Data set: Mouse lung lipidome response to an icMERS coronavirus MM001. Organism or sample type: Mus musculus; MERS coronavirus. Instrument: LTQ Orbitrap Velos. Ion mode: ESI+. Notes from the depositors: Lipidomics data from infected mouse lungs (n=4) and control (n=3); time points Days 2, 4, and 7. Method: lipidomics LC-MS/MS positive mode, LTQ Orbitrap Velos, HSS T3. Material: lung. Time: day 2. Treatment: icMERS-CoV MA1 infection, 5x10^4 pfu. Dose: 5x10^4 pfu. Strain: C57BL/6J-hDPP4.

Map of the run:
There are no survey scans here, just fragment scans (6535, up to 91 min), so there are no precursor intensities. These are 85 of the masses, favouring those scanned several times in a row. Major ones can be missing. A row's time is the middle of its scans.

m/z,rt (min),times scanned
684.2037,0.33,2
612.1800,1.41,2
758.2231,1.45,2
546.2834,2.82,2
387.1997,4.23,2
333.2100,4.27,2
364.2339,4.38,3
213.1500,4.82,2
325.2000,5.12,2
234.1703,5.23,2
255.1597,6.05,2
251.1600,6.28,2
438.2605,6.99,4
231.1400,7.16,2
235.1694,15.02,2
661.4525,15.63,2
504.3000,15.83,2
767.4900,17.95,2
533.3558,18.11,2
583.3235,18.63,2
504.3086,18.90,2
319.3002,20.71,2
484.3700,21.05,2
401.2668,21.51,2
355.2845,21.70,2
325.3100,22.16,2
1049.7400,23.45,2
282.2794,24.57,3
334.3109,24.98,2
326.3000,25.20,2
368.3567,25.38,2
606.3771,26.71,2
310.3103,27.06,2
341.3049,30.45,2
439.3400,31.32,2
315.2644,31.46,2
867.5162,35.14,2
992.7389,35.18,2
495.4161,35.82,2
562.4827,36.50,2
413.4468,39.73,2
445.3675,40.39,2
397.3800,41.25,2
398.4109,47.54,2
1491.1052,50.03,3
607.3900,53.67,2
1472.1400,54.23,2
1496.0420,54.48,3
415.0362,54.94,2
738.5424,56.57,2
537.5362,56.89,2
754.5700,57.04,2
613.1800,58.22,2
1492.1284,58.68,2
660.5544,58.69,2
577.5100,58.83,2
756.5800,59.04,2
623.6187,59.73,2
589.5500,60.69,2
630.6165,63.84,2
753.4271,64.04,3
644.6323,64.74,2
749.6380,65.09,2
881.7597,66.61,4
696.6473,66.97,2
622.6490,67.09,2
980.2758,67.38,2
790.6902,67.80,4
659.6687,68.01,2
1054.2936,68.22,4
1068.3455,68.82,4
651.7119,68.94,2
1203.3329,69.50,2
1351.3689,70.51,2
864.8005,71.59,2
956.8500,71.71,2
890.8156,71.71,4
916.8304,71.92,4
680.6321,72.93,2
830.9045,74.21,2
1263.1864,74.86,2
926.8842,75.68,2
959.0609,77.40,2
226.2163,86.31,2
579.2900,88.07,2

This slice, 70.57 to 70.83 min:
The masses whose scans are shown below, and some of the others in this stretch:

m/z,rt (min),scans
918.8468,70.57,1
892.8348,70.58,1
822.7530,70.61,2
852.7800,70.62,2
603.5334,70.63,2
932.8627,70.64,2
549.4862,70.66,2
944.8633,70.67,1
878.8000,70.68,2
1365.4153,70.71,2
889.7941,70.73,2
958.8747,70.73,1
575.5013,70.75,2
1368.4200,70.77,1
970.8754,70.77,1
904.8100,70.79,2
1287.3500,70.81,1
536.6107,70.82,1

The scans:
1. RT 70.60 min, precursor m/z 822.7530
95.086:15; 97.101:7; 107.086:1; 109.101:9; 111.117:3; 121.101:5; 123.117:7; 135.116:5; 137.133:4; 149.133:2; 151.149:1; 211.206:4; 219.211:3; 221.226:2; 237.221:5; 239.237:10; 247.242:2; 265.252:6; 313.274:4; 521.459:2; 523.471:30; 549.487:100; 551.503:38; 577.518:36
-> triacylglycerol; TG 48:1; C51H96O6; [M+NH4]+. Sum composition; the individual chains are not resolved.
Peak assignments: 577.518: C37H69O4+; 551.503: C35H67O4+; 549.487: C35H65O4+; 523.471: C33H63O4+; 265.252: C18H33O+; 239.237: C16H31O+; 237.221: C16H29O+; 211.206: C14H27O+; 137.133: C10H17+; 135.116: C10H15+; 123.117: C9H15+; 121.101: C9H13+; 109.101: C8H13+; 97.101: C7H13+; 95.086: C7H11+

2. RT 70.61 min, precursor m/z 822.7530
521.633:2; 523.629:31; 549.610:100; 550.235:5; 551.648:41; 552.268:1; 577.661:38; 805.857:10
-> Ion formula probably C51H100NO6+.

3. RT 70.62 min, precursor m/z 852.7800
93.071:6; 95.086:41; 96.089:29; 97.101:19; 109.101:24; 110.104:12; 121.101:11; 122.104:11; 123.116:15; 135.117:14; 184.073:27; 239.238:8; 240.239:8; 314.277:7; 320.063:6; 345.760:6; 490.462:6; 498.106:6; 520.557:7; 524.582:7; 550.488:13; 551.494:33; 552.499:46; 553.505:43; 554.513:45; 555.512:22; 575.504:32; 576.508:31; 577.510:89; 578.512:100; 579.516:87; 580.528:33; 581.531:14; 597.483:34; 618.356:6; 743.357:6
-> Small ions: 135.117 C10H15+, 109.101 C8H13+, 97.101 C7H13+, 95.086 C7H11+, 93.071 C7H9+.

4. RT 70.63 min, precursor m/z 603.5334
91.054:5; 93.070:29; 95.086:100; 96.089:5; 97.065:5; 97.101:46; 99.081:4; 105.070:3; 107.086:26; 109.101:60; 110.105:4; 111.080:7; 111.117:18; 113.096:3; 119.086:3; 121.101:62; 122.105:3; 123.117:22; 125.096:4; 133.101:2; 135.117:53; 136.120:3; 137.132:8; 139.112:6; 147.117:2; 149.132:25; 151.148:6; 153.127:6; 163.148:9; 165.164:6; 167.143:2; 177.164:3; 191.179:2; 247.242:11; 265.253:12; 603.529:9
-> Likely formula C39H72O5 ([M+H-H2O]+, ion C39H71O4+). Likely class: Glycerolipids.
Peak assignments: 603.529: precursor; 265.253: C18H33O+; 247.242: C18H31+; 165.164: C12H21+; 163.148: C12H19+; 153.127: C10H17O+; 151.148: C11H19+; 149.132: C11H17+; 139.112: C9H15O+; 137.132: C10H17+; 135.117: C10H15+; 125.096: C8H13O+; 123.117: C9H15+; 121.101: C9H13+; 111.117: C8H15+; 111.080: C7H11O+; 109.101: C8H13+; 107.086: C8H11+; 97.101: C7H13+; 97.065: C6H9O+; 95.086: C7H11+; 93.070: C7H9+; 91.054: C7H7+

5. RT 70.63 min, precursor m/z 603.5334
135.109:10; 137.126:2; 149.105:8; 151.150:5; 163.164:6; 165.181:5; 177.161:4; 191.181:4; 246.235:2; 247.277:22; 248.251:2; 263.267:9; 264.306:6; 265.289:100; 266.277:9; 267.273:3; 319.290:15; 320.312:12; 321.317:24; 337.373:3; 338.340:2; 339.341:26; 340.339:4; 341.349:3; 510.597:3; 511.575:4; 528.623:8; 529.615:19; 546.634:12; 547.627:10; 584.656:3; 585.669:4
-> Ion formula probably C39H71O4+.
Peak assignments: 321.317: C22H41O+; 265.289: C19H37+

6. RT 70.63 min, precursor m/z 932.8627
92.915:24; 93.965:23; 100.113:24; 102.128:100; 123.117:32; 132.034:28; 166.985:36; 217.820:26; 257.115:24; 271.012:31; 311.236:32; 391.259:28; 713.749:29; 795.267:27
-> Ion formula probably C59H114NO6+.
Peak assignments: 713.749: C50H97O+; 311.236: C22H31O+; 257.115: C16H17O3+; 123.117: C9H15+

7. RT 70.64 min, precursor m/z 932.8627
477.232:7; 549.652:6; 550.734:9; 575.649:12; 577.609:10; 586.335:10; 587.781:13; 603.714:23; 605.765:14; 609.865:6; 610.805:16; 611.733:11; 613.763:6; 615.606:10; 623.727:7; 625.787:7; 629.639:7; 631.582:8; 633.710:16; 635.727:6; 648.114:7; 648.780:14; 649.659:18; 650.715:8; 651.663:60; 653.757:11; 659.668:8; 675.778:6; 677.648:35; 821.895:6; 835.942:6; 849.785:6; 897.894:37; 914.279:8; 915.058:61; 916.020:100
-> Ion formula probably C59H114NO6+.

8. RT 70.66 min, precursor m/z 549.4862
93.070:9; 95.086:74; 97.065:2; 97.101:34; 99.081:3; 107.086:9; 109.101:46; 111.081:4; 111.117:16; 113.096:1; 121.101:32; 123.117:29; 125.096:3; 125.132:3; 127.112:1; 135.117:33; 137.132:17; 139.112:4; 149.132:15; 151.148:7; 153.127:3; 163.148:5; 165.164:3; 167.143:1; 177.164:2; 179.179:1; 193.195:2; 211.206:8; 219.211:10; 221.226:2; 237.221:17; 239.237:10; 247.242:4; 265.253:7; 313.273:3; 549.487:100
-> Likely formula C35H66O5 ([M+H-H2O]+, ion C35H65O4+). Likely class: Glycerolipids.
Peak assignments: 549.487: precursor; 313.273: C19H37O3+; 265.253: C18H33O+; 247.242: C18H31+; 239.237: C16H31O+; 237.221: C16H29O+; 219.211: C16H27+; 211.206: C14H27O+; 165.164: C12H21+; 163.148: C12H19+; 153.127: C10H17O+; 151.148: C11H19+; 149.132: C11H17+; 139.112: C9H15O+; 137.132: C10H17+; 135.117: C10H15+; 125.132: C9H17+; 123.117: C9H15+; 121.101: C9H13+; 111.117: C8H15+; 111.081: C7H11O+; 109.101: C8H13+; 107.086: C8H11+; 97.101: C7H13+; 95.086: C7H11+; 93.070: C7H9+

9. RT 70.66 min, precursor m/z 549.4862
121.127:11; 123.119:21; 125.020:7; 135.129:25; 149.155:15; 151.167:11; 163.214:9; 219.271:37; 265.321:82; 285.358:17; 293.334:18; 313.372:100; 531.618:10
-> The ion is C35H65O4+. This scan alone may not settle the call.

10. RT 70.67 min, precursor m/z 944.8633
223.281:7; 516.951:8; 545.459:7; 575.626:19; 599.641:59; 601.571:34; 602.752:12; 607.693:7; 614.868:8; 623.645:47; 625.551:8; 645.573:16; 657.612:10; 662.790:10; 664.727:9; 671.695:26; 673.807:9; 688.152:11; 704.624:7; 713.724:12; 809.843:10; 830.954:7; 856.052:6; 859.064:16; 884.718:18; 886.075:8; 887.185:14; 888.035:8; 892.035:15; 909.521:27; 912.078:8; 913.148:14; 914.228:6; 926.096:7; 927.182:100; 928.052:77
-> Ion formula probably C60H114NO6+.

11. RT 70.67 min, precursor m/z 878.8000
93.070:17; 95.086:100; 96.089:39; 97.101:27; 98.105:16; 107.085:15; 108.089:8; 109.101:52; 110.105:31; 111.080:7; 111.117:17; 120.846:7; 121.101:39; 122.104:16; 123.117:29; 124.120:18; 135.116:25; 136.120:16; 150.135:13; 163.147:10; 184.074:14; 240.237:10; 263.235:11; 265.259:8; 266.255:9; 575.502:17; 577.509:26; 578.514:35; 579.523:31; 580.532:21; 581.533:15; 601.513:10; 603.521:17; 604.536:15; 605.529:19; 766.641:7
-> Small ions: 123.117 C9H15+, 121.101 C9H13+, 111.117 C8H15+, 109.101 C8H13+, 97.101 C7H13+, 95.086 C7H11+, 93.070 C7H9+.

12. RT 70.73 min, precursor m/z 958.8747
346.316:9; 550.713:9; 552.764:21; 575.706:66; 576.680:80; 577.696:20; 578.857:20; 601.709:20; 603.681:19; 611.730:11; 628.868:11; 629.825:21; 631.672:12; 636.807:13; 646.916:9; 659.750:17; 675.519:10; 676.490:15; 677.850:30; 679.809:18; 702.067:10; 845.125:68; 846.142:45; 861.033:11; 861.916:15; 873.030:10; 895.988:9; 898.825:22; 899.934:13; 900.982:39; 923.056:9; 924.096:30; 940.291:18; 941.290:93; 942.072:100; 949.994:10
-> Ion formula probably C61H116NO6+.

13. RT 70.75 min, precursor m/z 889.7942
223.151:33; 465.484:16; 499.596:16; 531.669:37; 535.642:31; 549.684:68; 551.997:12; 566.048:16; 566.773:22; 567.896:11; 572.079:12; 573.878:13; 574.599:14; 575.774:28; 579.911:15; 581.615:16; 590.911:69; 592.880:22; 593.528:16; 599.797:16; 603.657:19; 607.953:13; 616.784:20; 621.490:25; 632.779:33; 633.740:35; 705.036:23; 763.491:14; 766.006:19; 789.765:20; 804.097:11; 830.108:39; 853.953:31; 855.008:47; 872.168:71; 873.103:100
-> Ion formula probably C55H105N2O6+. Another ion of the same compound would help confirm this.

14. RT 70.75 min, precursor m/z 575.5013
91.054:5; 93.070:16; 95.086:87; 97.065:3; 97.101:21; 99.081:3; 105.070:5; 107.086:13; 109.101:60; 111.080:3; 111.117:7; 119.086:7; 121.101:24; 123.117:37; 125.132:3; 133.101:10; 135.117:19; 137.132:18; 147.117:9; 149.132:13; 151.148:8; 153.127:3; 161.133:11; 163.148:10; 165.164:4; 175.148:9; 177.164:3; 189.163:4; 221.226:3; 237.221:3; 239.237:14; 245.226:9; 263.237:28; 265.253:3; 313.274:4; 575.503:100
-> Likely formula C37H68O5 ([M+H-H2O]+, ion C37H67O4+). Likely class: Glycerolipids.
Peak assignments: 575.503: precursor; 313.274: C19H37O3+; 263.237: C18H31O+; 245.226: C18H29+; 239.237: C16H31O+; 189.163: C14H21+; 175.148: C13H19+; 165.164: C12H21+; 163.148: C12H19+; 161.133: C12H17+; 151.148: C11H19+; 149.132: C11H17+; 147.117: C11H15+; 137.132: C10H17+; 135.117: C10H15+; 133.101: C10H13+; 123.117: C9H15+; 121.101: C9H13+; 119.086: C9H11+; 111.117: C8H15+; 109.101: C8H13+; 107.086: C8H11+; 105.070: C8H9+; 97.101: C7H13+; 95.086: C7H11+; 93.070: C7H9+; 91.054: C7H7+

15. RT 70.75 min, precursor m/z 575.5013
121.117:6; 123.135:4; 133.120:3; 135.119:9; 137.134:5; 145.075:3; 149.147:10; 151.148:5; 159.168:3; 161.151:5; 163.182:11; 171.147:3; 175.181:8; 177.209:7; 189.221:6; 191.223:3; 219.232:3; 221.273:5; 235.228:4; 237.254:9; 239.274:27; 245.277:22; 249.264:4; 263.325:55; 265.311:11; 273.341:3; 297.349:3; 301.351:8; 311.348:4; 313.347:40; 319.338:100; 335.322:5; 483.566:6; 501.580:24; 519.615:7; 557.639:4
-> Likely formula C37H68O5 ([M+H-H2O]+, ion C37H67O4+). Likely class: Glycerolipids. This scan alone may not settle the call.
Peak assignments: 319.338: C23H43+; 313.347: C21H45O+; 239.274: C17H35+; 151.148: C11H19+

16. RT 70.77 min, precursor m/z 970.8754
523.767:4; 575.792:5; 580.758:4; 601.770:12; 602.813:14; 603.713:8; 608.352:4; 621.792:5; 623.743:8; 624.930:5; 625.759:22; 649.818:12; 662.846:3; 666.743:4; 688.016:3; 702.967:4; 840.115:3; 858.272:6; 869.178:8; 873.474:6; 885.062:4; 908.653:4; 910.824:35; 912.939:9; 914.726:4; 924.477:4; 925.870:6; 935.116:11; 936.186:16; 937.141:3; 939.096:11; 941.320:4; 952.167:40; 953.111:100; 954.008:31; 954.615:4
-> Ion formula probably C62H116NO6+.

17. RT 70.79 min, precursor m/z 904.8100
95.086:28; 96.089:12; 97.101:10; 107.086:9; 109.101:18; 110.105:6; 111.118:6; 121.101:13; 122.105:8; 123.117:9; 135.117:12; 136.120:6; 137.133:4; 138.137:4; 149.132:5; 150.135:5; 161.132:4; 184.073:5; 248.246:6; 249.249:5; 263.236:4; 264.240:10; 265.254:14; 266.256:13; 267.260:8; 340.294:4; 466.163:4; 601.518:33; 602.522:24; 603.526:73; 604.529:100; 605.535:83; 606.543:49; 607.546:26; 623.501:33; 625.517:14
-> Small ions: 135.117 C10H15+, 123.117 C9H15+, 111.118 C8H15+, 109.101 C8H13+, 107.086 C8H11+, 97.101 C7H13+, 95.086 C7H11+.

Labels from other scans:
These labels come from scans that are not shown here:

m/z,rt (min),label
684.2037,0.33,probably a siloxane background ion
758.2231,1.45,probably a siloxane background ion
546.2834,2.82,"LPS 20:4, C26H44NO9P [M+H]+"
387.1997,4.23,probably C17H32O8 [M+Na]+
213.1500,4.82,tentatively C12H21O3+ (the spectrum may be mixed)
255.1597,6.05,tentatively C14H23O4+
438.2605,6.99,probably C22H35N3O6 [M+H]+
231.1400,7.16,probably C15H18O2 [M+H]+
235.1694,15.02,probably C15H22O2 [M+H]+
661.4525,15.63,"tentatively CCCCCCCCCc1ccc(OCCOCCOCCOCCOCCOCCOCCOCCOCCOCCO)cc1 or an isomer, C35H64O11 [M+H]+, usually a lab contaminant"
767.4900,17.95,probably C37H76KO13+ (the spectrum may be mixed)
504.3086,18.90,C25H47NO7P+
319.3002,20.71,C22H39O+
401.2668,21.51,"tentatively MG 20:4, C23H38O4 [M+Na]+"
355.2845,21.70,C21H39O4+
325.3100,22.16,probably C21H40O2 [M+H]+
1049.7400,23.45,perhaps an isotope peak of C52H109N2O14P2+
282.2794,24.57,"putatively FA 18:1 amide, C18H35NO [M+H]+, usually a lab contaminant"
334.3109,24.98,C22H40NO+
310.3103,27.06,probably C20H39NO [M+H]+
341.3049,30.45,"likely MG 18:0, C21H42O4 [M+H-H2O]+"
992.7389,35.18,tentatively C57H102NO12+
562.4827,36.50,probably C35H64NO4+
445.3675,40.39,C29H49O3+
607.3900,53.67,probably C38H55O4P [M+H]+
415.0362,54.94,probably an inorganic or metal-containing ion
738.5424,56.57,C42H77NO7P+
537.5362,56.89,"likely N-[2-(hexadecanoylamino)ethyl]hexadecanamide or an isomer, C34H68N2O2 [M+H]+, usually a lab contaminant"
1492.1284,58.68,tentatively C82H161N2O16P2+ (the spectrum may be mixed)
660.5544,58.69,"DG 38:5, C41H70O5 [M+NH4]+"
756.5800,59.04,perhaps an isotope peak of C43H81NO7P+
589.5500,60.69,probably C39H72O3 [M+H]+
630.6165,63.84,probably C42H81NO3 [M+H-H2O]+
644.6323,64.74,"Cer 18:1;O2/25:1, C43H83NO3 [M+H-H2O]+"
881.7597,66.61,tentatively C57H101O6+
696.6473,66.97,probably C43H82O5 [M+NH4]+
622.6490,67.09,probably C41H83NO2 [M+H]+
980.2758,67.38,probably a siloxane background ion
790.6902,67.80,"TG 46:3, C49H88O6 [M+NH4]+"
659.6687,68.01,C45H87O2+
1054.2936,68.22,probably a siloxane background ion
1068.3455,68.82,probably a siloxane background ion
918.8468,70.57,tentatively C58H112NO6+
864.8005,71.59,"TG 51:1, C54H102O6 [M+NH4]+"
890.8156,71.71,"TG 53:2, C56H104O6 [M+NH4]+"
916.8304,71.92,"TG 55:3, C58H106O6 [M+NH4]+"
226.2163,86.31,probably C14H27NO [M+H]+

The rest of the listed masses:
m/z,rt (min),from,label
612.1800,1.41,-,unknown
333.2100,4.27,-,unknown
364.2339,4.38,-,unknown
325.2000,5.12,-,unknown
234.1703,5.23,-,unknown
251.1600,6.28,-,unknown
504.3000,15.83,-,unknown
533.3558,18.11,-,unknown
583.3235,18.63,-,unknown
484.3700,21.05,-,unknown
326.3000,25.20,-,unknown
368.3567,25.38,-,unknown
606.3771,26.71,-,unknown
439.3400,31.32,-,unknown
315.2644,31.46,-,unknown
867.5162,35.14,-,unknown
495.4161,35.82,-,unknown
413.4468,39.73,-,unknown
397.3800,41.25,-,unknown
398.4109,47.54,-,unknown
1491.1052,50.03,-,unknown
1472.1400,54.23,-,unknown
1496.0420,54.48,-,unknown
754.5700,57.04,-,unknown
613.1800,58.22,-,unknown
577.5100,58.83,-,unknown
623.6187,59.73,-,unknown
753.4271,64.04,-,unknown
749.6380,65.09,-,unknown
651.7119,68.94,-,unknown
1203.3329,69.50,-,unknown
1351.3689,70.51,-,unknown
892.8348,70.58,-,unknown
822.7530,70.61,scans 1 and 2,"TG 48:1, C51H96O6 [M+NH4]+"
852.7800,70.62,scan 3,unknown
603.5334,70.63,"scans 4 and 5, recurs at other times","probably C39H72O5 [M+H-H2O]+ (perhaps background, or a peak's tail)"
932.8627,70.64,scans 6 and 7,tentatively C59H114NO6+
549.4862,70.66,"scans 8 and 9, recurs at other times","probably C35H66O5 [M+H-H2O]+ (perhaps background, or a peak's tail)"
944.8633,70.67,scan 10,tentatively C60H114NO6+
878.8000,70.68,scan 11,unknown
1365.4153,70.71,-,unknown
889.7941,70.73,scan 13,tentatively C55H105N2O6+
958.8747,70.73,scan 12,tentatively C61H116NO6+
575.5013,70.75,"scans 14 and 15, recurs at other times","probably C37H68O5 [M+H-H2O]+ (perhaps background, or a peak's tail)"
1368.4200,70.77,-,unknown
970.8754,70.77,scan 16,tentatively C62H116NO6+
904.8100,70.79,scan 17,unknown
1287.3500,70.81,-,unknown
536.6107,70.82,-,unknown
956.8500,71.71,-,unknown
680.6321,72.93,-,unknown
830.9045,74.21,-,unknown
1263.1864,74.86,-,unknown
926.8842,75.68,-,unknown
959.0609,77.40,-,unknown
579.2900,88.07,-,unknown